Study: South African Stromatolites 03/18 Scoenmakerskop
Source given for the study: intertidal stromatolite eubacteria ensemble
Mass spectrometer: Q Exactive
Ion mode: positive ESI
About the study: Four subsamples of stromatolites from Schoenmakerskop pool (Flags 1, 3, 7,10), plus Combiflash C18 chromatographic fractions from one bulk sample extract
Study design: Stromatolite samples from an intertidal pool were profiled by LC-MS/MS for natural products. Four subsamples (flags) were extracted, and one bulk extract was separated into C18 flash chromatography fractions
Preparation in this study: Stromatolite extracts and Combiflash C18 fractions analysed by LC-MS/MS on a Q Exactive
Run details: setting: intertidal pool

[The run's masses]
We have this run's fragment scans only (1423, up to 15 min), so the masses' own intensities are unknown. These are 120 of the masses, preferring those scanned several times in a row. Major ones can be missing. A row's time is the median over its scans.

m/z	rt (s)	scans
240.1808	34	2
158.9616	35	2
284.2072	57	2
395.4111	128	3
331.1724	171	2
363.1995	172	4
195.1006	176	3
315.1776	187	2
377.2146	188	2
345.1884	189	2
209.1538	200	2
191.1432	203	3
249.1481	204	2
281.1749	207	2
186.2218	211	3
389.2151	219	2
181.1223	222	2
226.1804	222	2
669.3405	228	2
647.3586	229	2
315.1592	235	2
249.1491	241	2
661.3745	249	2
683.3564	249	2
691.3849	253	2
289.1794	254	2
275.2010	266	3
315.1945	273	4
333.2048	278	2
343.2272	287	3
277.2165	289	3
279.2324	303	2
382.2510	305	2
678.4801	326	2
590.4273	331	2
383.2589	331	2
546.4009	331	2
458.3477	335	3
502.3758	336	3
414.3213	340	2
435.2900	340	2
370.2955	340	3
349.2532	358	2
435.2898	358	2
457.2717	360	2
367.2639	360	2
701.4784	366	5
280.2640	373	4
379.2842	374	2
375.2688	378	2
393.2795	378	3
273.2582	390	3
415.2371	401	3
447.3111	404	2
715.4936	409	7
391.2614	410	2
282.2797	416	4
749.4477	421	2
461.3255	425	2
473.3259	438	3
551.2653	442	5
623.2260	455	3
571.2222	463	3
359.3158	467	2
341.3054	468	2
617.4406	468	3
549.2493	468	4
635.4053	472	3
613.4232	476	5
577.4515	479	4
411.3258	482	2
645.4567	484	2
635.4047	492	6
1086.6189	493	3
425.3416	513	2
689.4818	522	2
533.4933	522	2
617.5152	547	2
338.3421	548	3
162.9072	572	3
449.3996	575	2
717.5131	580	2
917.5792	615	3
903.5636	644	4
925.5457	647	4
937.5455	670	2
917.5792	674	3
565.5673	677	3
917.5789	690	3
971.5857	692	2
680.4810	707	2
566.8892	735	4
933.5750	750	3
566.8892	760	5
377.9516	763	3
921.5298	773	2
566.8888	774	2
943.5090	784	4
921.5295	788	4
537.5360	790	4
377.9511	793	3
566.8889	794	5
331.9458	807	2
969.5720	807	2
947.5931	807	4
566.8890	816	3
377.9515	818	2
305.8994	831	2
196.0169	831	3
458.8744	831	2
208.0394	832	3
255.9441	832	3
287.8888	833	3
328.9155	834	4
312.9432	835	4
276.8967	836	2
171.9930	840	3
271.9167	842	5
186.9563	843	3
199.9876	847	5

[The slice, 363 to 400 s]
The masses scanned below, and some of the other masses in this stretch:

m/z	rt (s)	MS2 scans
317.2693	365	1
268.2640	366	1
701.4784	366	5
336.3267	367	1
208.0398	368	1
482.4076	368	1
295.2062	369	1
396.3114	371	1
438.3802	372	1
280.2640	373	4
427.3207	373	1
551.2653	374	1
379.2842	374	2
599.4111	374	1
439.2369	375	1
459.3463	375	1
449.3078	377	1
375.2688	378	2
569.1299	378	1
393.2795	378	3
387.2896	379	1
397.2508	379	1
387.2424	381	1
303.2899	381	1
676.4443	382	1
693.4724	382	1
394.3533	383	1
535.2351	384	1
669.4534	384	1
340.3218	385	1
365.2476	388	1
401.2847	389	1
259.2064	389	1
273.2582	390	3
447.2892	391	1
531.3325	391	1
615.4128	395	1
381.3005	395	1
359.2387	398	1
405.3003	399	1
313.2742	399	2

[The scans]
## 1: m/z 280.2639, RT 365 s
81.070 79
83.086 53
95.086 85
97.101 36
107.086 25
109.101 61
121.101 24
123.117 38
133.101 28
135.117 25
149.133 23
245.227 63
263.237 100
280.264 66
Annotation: Ion formula C18H34NO+; adduct and structure open. Confidence 0.99. Likely class: Fatty Acyls.
Fragment ions:
81.070 C6H9+
83.086 C6H11+
95.086 C7H11+
97.101 C7H13+
107.086 C8H11+
109.101 C8H13+
121.101 C9H13+
123.117 C9H15+
133.101 C10H13+
135.117 C10H15+
149.133 C11H17+
245.227 C18H29+
263.237 C18H31O+
280.264 precursor

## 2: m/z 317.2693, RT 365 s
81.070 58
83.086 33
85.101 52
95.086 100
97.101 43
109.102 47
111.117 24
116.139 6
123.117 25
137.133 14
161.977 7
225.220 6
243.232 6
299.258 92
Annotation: Lipid MG 15:0 (C18H36O4, [M+H]+); chains and positions are not fixed. Confidence 0.97.
Fragment ions:
81.070 C6H9+
83.086 C6H11+
85.101 C6H13+
95.086 C7H11+
97.101 C7H13+
109.102 C8H13+
111.117 C8H15+
123.117 C9H15+
137.133 C10H17+
243.232 C15H31O2+
299.258 C18H35O3+

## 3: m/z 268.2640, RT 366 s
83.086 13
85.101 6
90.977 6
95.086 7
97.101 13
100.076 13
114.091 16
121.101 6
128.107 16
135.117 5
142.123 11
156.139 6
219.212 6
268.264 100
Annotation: A weak lead: FA 16:1 amide of methylamine, C17H33NO, [M+H]+. Confidence 0.59.
Fragment ions:
83.086 C6H11+
85.101 C6H13+
95.086 C7H11+
97.101 C7H13+
100.076 C5H10NO+
114.091 C6H12NO+
121.101 C9H13+
128.107 C7H14NO+
135.117 C10H15+
142.123 C8H16NO+
156.139 C9H18NO+
268.264 precursor

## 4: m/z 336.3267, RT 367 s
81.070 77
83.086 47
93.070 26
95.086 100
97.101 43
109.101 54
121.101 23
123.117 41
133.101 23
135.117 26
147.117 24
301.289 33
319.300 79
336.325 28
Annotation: Ion C22H42NO+, likely [M+H]+ of C22H41NO; structure open. Confidence 0.95.
Fragment ions:
81.070 C6H9+
83.086 C6H11+
93.070 C7H9+
95.086 C7H11+
97.101 C7H13+
109.101 C8H13+
121.101 C9H13+
123.117 C9H15+
133.101 C10H13+
135.117 C10H15+
147.117 C11H15+
301.289 C22H37+
319.300 C22H39O+
336.325 precursor

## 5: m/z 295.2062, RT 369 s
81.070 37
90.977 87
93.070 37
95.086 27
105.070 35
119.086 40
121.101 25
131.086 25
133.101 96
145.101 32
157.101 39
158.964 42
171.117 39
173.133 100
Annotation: Ion formula C21H27O+; adduct and structure open. Confidence 1.00.
Fragment ions:
81.070 C6H9+
93.070 C7H9+
95.086 C7H11+
105.070 C8H9+
119.086 C9H11+
121.101 C9H13+
131.086 C10H11+
133.101 C10H13+
145.101 C11H13+
157.101 C12H13+
171.117 C13H15+
173.133 C13H17+

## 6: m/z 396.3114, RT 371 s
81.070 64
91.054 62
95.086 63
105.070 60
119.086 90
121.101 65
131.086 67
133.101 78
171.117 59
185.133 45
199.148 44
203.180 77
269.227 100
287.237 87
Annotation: Probably MG 20:4, C23H38O4, as [M+NH4]+. Confidence 0.81.
Fragment ions:
81.070 C6H9+
91.054 C7H7+
95.086 C7H11+
105.070 C8H9+
119.086 C9H11+
121.101 C9H13+
131.086 C10H11+
133.101 C10H13+
171.117 C13H15+
185.133 C14H17+
199.148 C15H19+
203.180 C15H23+
269.227 C20H29+
287.237 C20H31O+

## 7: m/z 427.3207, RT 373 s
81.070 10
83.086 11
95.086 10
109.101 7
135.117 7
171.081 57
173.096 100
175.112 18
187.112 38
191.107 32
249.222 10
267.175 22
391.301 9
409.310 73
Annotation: Ion formula C28H43O3+; adduct and structure open. Confidence 1.00.
Fragment ions:
81.070 C6H9+
83.086 C6H11+
95.086 C7H11+
109.101 C8H13+
135.117 C10H15+
171.081 C12H11O+
173.096 C12H13O+
175.112 C12H15O+
187.112 C13H15O+
191.107 C12H15O2+
249.222 C17H29O+
267.175 C19H23O+
391.301 C28H39O+
409.310 C28H41O2+

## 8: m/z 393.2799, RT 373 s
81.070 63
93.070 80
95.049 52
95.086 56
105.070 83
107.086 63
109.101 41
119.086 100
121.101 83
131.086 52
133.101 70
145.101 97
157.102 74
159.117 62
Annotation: Ion C27H37O2+, likely [M+H]+ of C27H36O2; structure open. Confidence 0.75.
Fragment ions:
81.070 C6H9+
93.070 C7H9+
95.049 C6H7O+
95.086 C7H11+
105.070 C8H9+
107.086 C8H11+
109.101 C8H13+
119.086 C9H11+
121.101 C9H13+
131.086 C10H11+
133.101 C10H13+
145.101 C11H13+
157.102 C12H13+
159.117 C12H15+
Structure candidates for C27H36O2 [M+H]+, most likely first:
3-hydroxy-10'-apo-alpha-carotenal, CC(C=CC=O)=CC=CC=C(C)C=CC=C(C)C=CC1C(C)=CC(O)CC1(C)C, p=34%
none of these, p=66%

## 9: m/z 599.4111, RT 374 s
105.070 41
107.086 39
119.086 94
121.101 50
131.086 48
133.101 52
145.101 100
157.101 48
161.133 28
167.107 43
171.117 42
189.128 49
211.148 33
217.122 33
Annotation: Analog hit: Antheraxanthin | CC(C=CC=C(C)C=CC1=C(C)CC(O)CC1(C)C)=CC=CC=C(C)C=CC=C(C)C=CC12OC1(C)CC(O)CC2(C)C | [M+H]+ | delta +13.9793 | +O -H2. So [M+H]+ of C40H54O4. The formula is firmer than the structure.
Fragment ions:
105.070 C8H9+
107.086 C8H11+
119.086 C9H11+
121.101 C9H13+
131.086 C10H11+
133.101 C10H13+
145.101 C11H13+
157.101 C12H13+
161.133 C12H17+
171.117 C13H15+
189.128 C13H17O+
211.148 C16H19+
217.122 C14H17O2+

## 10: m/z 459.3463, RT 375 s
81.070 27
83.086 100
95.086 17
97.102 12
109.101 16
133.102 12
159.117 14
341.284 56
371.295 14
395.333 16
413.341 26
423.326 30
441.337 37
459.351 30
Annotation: Ion formula C29H47O4+; adduct and structure open. Confidence 0.96.
Fragment ions:
81.070 C6H9+
83.086 C6H11+
95.086 C7H11+
97.102 C7H13+
109.101 C8H13+
133.102 C10H13+
159.117 C12H15+
341.284 C24H37O+
371.295 C25H39O2+
395.333 C28H43O+
413.341 C28H45O2+
423.326 C29H43O2+
441.337 C29H45O3+
459.351 precursor

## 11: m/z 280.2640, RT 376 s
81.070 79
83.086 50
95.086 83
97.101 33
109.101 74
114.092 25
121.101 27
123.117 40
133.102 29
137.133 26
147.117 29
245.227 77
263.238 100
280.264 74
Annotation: Ion formula C18H34NO+; adduct and structure open. Confidence 1.00.
Fragment ions:
81.070 C6H9+
83.086 C6H11+
95.086 C7H11+
97.101 C7H13+
109.101 C8H13+
114.092 C6H12NO+
121.101 C9H13+
123.117 C9H15+
133.102 C10H13+
137.133 C10H17+
147.117 C11H15+
245.227 C18H29+
263.238 C18H31O+
280.264 precursor

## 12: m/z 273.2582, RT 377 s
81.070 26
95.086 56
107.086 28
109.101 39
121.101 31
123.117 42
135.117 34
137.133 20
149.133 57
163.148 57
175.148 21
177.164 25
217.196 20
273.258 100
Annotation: Ion formula C20H33+; adduct and structure open. Confidence 1.00.
Fragment ions:
81.070 C6H9+
95.086 C7H11+
107.086 C8H11+
109.101 C8H13+
121.101 C9H13+
123.117 C9H15+
135.117 C10H15+
137.133 C10H17+
149.133 C11H17+
163.148 C12H19+
175.148 C13H19+
177.164 C13H21+
217.196 C16H25+
273.258 precursor

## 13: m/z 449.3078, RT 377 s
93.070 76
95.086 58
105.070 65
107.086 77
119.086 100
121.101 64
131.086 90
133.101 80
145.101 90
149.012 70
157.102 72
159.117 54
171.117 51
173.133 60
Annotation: Level 3: related to the [M+H-2H2O]+ ion of cholic acid, CC(CCC(=O)O)C1CCC2C3C(O)CC4CC(O)CCC4(C)C3CC(O)C12C, with +C6H4 (+76.0313 Da). That gives C30H41O3+. The link is tentative.
Fragment ions:
93.070 C7H9+
95.086 C7H11+
105.070 C8H9+
107.086 C8H11+
119.086 C9H11+
121.101 C9H13+
131.086 C10H11+
133.101 C10H13+
145.101 C11H13+
157.102 C12H13+
159.117 C12H15+
171.117 C13H15+
173.133 C13H17+

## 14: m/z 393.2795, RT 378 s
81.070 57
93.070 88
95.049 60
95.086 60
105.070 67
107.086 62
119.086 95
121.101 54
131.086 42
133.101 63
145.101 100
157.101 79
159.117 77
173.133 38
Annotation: Ion C27H37O2+, likely [M+H]+ of C27H36O2; structure open. Confidence 0.75. Likely class: Prenol lipids.
Fragment ions:
81.070 C6H9+
93.070 C7H9+
95.049 C6H7O+
95.086 C7H11+
105.070 C8H9+
107.086 C8H11+
119.086 C9H11+
121.101 C9H13+
131.086 C10H11+
133.101 C10H13+
145.101 C11H13+
157.101 C12H13+
159.117 C12H15+
173.133 C13H17+
Structure candidates for C27H36O2 [M+H]+, most likely first:
3-hydroxy-10'-apo-alpha-carotenal, CC(C=CC=O)=CC=CC=C(C)C=CC=C(C)C=CC1C(C)=CC(O)CC1(C)C, p=34%
none of these, p=66%

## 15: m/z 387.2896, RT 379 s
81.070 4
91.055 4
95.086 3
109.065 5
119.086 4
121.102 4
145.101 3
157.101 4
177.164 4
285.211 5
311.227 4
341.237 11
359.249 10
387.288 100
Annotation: Tentative composition C25H39O3+.

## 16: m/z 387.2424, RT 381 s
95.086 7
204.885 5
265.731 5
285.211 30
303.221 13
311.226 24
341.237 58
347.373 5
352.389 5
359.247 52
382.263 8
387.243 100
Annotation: Neutral losses: CO to 359.247, CH2O2 to 341.237. By mass alone: 95.086 C7H11+. Tentative formulas, best first: C18H35N4O3S+, score 0.16.

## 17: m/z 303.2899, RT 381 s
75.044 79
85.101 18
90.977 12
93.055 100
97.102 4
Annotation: Probably MG O-15:0, C18H38O3, as [M+H]+. Confidence 0.73.
Fragment ions:
75.044 C3H7O2+
85.101 C6H13+
93.055 C3H9O3+
97.102 C7H13+

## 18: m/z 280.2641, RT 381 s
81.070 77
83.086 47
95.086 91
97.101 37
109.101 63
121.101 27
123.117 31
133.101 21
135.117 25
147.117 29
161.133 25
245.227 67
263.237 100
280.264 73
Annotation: Ion formula C18H34NO+; adduct and structure open. Confidence 0.99.
Fragment ions:
81.070 C6H9+
83.086 C6H11+
95.086 C7H11+
97.101 C7H13+
109.101 C8H13+
121.101 C9H13+
123.117 C9H15+
133.101 C10H13+
135.117 C10H15+
147.117 C11H15+
245.227 C18H29+
263.237 C18H31O+
280.264 precursor

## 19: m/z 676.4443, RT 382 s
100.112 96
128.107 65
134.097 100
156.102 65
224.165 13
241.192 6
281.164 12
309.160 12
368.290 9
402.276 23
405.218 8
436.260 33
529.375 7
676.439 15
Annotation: Tentative composition C39H58N5O5+. Confidence 0.61.
Fragment ions:
100.112 C6H14N+
128.107 C7H14NO+
134.097 C9H12N+
156.102 C8H14NO2+
224.165 C13H22NO2+
241.192 C13H25N2O2+
309.160 C19H21N2O2+
368.290 C20H38N3O3+
402.276 C23H36N3O3+
405.218 C25H29N2O3+
436.260 C26H34N3O3+
529.375 C30H49N4O4+
676.439 precursor

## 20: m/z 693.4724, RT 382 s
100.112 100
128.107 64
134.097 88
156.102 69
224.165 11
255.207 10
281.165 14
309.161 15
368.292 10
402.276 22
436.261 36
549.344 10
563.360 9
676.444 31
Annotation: Neutral losses: NH3 to 676.444. By mass alone: 156.102 C8H14NO2+, 134.097 C9H12N+, 128.107 C7H14NO+, 100.112 C6H14N+. Tentative formulas, best first: C37H66N4O6P+, score 0.10.

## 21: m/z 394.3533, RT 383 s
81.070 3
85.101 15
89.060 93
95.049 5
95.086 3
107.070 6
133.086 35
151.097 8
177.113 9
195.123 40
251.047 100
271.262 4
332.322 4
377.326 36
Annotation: Ion C21H48NO5+, likely [M+NH4]+ of C21H44O5; structure open. A better scan would help confirm this. Confidence 0.91.
Fragment ions:
85.101 C6H13+
95.049 C6H7O+
107.070 C4H11O3+
151.097 C6H15O4+
195.123 C8H19O5+
377.326 C21H45O5+
Structure candidates for C21H44O5 [M+NH4]+, most likely first:
2-[2-[2-(2-tridecoxyethoxy)ethoxy]ethoxy]ethanol, CCCCCCCCCCCCCOCCOCCOCCOCCO, p=12%
2-[2-[2-(2-tridecan-7-yloxyethoxy)ethoxy]ethoxy]ethanol, CCCCCCC(CCCCCC)OCCOCCOCCOCCO, p=6%
CCCCCCCCCCCC(C)OCCOCCOCCOCCO (in silico), p=4%
none of these, p=78%

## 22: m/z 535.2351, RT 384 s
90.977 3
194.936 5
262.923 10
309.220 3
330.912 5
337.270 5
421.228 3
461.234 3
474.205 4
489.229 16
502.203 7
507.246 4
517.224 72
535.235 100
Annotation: Neutral losses: H2O to 517.224, CH2O2 to 489.229.

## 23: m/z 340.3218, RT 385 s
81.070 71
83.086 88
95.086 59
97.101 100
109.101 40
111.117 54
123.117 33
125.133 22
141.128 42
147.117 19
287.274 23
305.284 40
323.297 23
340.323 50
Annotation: Ion formula C21H42NO2+; adduct and structure open. Confidence 0.99.
Fragment ions:
81.070 C6H9+
83.086 C6H11+
95.086 C7H11+
97.101 C7H13+
109.101 C8H13+
111.117 C8H15+
123.117 C9H15+
125.133 C9H17+
141.128 C9H17O+
147.117 C11H15+
287.274 C21H35+
305.284 C21H37O+
340.323 precursor

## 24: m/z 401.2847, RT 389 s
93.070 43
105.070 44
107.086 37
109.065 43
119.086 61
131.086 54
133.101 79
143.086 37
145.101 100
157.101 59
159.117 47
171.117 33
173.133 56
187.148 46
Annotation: Tentative formulas, best first: C29H37O+, score 0.87. If C29H37O+: assigned product ions: 187.148 C14H19+, 173.133 C13H17+, 171.117 C13H15+, 159.117 C12H15+, 157.101 C12H13+, 145.101 C11H13+, 143.086 C11H11+, 133.101 C10H13+, 131.086 C10H11+, 119.086 C9H11+, 109.065 C7H9O+, 107.086 C8H11+, 105.070 C8H9+, 93.070 C7H9+.

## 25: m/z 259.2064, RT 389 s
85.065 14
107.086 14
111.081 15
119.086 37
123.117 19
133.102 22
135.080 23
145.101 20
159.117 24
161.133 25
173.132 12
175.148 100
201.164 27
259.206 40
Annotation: Ion formula C18H27O+; adduct and structure open. Confidence 1.00.
Fragment ions:
85.065 C5H9O+
107.086 C8H11+
111.081 C7H11O+
119.086 C9H11+
123.117 C9H15+
133.102 C10H13+
135.080 C9H11O+
145.101 C11H13+
159.117 C12H15+
161.133 C12H17+
173.132 C13H17+
175.148 C13H19+
201.164 C15H21+
259.206 precursor

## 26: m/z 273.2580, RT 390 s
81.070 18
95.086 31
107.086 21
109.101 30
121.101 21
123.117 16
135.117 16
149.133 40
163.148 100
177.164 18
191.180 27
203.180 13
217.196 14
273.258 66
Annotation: Ion formula C20H33+; adduct and structure open. Confidence 1.00.
Fragment ions:
81.070 C6H9+
95.086 C7H11+
107.086 C8H11+
109.101 C8H13+
121.101 C9H13+
123.117 C9H15+
135.117 C10H15+
149.133 C11H17+
163.148 C12H19+
177.164 C13H21+
191.180 C14H23+
203.180 C15H23+
217.196 C16H25+
273.258 precursor

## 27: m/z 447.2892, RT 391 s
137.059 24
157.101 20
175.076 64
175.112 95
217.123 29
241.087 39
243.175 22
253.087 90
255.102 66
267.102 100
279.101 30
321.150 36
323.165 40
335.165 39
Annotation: Ion C30H39O3+, likely [M+H]+ of C30H38O3; structure open. Confidence 0.80.
Fragment ions:
137.059 C8H9O2+
157.101 C12H13+
175.076 C11H11O2+
175.112 C12H15O+
217.123 C14H17O2+
241.087 C15H13O3+
243.175 C17H23O+
253.087 C16H13O3+
255.102 C16H15O3+
267.102 C17H15O3+
279.101 C18H15O3+
321.150 C21H21O3+
323.165 C21H23O3+
335.165 C22H23O3+

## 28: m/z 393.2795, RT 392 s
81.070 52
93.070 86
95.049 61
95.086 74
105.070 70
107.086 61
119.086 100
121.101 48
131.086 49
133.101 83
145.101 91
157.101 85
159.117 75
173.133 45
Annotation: Ion C27H37O2+, likely [M+H]+ of C27H36O2; structure open. Confidence 0.75.
Fragment ions:
81.070 C6H9+
93.070 C7H9+
95.049 C6H7O+
95.086 C7H11+
105.070 C8H9+
107.086 C8H11+
119.086 C9H11+
121.101 C9H13+
131.086 C10H11+
133.101 C10H13+
145.101 C11H13+
157.101 C12H13+
159.117 C12H15+
173.133 C13H17+
Structure candidates for C27H36O2 [M+H]+, most likely first:
3-hydroxy-10'-apo-alpha-carotenal, CC(C=CC=O)=CC=CC=C(C)C=CC=C(C)C=CC1C(C)=CC(O)CC1(C)C, p=34%
none of these, p=66%

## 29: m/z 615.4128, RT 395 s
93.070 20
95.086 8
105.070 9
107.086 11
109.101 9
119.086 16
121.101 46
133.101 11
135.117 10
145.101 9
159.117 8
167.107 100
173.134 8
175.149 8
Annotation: By mass alone: 159.117 C12H15+, 145.101 C11H13+, 135.117 C10H15+, 133.101 C10H13+, 121.101 C9H13+, 119.086 C9H11+, 109.101 C8H13+, 107.086 C8H11+, 105.070 C8H9+, 95.086 C7H11+, 93.070 C7H9+. Tentative formulas, best first: C33H59O10+, score 0.33.

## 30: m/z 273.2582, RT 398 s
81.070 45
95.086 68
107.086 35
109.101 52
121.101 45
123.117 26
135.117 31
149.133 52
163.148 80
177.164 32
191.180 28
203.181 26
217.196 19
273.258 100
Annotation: Ion formula C20H33+; adduct and structure open. Confidence 1.00.
Fragment ions:
81.070 C6H9+
95.086 C7H11+
107.086 C8H11+
109.101 C8H13+
121.101 C9H13+
123.117 C9H15+
135.117 C10H15+
149.133 C11H17+
163.148 C12H19+
177.164 C13H21+
191.180 C14H23+
203.181 C15H23+
217.196 C16H25+
273.258 precursor

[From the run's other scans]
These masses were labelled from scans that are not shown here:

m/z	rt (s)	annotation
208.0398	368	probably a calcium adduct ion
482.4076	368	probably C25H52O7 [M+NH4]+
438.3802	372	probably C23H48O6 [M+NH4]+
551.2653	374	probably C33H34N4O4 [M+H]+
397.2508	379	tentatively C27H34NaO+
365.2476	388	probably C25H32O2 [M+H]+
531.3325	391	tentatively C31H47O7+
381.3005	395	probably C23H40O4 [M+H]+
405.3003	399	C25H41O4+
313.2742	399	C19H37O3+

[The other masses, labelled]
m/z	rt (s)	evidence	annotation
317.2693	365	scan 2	MG 15:0, C18H36O4 [M+H]+
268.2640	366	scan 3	tentatively FA 16:1 amide of methylamine, C17H33NO [M+H]+
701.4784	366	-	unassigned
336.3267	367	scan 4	probably C22H41NO [M+H]+
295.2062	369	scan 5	C21H27O+
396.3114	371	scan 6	likely MG 20:4, C23H38O4 [M+NH4]+
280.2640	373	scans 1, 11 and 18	C18H34NO+
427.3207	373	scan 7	C28H43O3+
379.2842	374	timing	probably [M+H]+ of the molecule that gives 396.3114 (likely MG 20:4)
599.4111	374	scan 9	probably C40H54O4 [M+H]+
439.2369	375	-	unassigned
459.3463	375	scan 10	C29H47O4+
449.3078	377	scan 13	C30H41O3+
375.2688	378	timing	probably [M+H-H2O]+ of the molecule that gives 393.2795 (C27H36O2)
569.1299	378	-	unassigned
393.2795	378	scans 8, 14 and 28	probably C27H36O2 [M+H]+
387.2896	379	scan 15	tentatively C25H39O3+
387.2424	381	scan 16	unassigned
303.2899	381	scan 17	likely MG O-15:0, C18H38O3 [M+H]+
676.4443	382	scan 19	tentatively C39H58N5O5+
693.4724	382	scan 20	unassigned
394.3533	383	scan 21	probably C21H44O5 [M+NH4]+
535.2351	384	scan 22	unassigned
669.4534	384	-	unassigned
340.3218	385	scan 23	C21H42NO2+
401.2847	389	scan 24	unassigned
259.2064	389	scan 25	C18H27O+
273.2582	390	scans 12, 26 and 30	C20H33+
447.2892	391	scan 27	probably C30H38O3 [M+H]+
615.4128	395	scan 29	unassigned
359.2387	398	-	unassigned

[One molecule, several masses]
- At 371 s, 2 masses probably come from one molecule, likely MG 20:4 (C23H38O4): 396.3114 [M+NH4]+ and 379.2842 [M+H]+.
- At 378 s, 2 masses probably come from one molecule, C27H36O2: 393.2795 [M+H]+ and 375.2688 [M+H-H2O]+.